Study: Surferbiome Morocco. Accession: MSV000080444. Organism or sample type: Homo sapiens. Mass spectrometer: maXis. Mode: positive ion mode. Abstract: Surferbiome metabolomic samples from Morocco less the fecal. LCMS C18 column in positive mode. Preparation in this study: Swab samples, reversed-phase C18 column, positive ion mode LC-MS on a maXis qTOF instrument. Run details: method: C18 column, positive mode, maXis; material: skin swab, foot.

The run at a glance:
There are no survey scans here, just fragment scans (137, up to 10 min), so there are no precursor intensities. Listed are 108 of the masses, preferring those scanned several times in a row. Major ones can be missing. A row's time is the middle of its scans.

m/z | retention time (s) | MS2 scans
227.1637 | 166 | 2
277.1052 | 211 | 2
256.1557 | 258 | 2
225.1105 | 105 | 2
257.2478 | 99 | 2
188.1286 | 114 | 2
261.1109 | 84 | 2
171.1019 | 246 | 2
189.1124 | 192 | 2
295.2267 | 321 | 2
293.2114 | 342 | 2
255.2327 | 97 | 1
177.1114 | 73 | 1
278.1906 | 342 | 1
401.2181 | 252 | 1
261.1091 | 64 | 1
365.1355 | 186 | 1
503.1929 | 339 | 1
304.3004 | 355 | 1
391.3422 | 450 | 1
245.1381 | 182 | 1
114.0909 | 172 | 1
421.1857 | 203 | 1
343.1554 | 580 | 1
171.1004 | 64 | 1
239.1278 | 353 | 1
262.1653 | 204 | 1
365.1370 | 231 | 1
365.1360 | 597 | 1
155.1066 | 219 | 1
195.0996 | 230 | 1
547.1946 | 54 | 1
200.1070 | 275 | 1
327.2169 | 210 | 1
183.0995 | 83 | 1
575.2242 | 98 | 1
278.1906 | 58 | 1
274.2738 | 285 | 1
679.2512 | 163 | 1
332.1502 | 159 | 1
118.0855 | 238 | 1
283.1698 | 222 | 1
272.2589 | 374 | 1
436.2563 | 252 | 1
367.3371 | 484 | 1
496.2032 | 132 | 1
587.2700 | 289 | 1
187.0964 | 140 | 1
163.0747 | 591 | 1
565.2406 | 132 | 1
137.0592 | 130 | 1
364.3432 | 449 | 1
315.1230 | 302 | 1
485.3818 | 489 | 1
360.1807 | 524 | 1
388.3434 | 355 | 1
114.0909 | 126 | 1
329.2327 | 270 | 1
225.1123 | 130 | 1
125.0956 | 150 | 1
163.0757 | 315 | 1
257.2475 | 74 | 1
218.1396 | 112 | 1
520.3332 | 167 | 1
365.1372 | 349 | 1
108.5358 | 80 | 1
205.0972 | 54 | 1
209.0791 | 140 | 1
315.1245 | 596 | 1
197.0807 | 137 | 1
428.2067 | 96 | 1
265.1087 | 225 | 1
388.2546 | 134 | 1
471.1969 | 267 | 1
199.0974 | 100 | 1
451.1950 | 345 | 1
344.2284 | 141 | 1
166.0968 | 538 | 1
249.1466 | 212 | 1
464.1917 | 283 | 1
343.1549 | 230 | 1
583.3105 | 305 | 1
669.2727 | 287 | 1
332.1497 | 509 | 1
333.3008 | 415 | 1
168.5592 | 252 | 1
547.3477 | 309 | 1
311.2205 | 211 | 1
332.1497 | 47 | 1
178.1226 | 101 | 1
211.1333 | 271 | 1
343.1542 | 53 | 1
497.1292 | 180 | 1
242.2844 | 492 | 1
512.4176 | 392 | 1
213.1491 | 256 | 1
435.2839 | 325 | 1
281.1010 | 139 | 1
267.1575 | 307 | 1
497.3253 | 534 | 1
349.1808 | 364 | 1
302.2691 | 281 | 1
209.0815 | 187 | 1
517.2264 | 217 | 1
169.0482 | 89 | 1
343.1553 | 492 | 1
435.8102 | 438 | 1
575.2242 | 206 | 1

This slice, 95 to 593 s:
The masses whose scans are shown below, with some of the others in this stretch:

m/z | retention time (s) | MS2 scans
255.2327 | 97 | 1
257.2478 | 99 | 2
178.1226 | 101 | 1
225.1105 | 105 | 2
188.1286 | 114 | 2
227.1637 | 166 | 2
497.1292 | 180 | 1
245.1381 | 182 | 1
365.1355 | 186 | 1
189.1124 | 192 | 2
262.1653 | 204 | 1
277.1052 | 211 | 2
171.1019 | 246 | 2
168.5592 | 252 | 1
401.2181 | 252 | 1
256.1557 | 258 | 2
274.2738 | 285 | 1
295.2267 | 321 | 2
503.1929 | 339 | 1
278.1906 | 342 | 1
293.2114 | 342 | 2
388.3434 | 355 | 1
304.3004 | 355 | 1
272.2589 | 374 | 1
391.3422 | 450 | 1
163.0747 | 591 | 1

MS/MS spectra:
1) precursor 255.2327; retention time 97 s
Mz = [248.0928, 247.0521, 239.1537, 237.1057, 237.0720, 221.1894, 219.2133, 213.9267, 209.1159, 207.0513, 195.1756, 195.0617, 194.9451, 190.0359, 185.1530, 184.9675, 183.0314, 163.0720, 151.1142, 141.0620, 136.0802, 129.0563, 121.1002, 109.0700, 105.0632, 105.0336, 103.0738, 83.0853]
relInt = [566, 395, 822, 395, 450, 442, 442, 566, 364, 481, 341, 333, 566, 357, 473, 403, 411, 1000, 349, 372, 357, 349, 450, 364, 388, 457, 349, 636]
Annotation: Ion formula probably C16H31O2+. Some main peaks are unassigned, so the spectrum may be mixed.

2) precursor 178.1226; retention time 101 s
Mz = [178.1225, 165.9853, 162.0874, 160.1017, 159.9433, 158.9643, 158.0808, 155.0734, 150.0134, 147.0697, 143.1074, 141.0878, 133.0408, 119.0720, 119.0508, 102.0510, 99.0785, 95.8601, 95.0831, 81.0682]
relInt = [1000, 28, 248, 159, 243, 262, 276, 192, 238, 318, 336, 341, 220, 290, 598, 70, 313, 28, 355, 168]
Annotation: Ion formula probably C11H16NO+. A better scan would help confirm this. Some main peaks are unassigned, so the spectrum may be mixed.

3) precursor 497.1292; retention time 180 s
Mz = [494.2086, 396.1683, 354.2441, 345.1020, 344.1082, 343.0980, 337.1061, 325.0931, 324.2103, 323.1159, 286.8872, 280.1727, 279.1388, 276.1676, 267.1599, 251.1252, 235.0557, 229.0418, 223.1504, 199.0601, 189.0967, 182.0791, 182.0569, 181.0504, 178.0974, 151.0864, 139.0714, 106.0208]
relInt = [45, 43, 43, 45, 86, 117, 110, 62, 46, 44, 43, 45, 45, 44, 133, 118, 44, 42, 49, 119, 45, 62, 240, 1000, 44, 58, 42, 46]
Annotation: [M+H]+ of C22H24O13; a weak lead is COc1cc(C(=O)OCC2OC(Oc3cc(C(=O)O)ccc3O)C(O)C(O)C2O)cc(OC)c1O or something close to it. (p = 0.52). Class: Tannins. A better scan would help confirm this.
Peaks: 181.0504: C9H9O4+ | 199.0601: C9H11O5+ | 223.1504: C17H19+ | 279.1388: C19H19O2+ | 323.1159: C16H19O7+ | 325.0931: C15H17O8+

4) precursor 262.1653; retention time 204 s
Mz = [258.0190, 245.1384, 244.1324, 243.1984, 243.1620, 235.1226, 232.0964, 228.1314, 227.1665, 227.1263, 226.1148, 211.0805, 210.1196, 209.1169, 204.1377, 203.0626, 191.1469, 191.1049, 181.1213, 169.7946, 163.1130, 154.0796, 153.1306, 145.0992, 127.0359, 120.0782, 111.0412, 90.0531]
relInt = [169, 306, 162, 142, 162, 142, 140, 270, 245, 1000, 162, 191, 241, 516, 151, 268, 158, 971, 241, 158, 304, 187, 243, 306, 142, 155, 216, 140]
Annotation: Ion formula probably C12H24NO5+.

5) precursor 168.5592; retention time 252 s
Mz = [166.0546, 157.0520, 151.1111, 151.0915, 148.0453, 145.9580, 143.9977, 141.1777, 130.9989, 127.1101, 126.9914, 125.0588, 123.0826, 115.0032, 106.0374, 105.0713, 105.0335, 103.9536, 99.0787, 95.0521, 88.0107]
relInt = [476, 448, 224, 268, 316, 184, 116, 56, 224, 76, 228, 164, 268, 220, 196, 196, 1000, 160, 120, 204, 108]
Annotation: No confident match or formula.

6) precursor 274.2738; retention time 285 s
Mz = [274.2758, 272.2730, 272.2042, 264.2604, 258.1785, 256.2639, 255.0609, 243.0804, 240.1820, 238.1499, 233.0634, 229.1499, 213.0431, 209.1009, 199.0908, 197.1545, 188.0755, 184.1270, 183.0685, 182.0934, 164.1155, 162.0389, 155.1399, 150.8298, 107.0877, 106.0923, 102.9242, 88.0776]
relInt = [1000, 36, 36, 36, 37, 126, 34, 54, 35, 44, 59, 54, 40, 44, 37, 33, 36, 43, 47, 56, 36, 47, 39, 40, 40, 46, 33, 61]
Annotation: Losses from the precursor: H2O to 256.2639. Fragments with one fitting formula: 88.0776 C4H10NO+.

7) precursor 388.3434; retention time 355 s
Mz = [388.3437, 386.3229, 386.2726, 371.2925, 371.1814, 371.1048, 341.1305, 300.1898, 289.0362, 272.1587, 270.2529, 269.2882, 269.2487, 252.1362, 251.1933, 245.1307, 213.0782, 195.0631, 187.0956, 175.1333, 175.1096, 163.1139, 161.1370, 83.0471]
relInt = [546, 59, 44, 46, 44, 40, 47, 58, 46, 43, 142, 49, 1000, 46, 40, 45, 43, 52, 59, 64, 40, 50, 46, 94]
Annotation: Ranked ion formulas (unconfirmed): C22H46NO4+, score 0.21.

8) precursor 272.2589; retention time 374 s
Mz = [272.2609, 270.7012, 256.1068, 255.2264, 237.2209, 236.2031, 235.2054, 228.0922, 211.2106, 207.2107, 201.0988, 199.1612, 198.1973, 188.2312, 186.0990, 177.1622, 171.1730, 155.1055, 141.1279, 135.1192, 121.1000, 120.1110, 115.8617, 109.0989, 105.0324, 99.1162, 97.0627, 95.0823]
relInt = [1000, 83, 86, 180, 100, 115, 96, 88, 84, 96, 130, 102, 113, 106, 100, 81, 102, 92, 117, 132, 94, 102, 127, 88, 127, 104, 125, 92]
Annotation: Ion formula probably C16H34NO2+. A better scan would help confirm this.

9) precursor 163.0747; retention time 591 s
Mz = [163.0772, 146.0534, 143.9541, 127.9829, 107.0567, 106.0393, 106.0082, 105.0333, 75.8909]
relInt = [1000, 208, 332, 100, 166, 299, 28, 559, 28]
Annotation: Ion formula probably C10H11O2+. Possibly formed in the source.

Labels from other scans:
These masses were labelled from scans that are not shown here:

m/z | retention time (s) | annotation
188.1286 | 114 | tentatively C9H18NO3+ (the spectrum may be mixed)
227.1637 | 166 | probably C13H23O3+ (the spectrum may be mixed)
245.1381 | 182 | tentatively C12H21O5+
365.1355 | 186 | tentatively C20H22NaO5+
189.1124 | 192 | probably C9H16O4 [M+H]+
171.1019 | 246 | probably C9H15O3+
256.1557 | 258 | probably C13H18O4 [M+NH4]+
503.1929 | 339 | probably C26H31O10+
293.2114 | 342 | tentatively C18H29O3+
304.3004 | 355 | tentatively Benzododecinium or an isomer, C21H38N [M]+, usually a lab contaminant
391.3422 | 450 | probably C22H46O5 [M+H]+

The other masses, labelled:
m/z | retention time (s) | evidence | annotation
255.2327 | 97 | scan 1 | tentatively C16H31O2+ (the spectrum may be mixed)
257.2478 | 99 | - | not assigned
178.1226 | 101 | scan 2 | tentatively C11H16NO+ (the spectrum may be mixed)
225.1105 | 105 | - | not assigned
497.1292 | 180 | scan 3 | tentatively COc1cc(C(=O)OCC2OC(Oc3cc(C(=O)O)ccc3O)C(O)C(O)C2O)cc(OC)c1O or an isomer, C22H24O13 [M+H]+
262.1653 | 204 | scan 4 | tentatively C12H24NO5+
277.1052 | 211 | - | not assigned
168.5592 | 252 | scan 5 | not assigned
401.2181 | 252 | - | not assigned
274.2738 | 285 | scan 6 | not assigned
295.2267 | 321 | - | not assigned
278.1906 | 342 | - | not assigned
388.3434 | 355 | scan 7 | not assigned
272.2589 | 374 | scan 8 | tentatively C16H34NO2+
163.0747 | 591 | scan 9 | tentatively C10H11O2+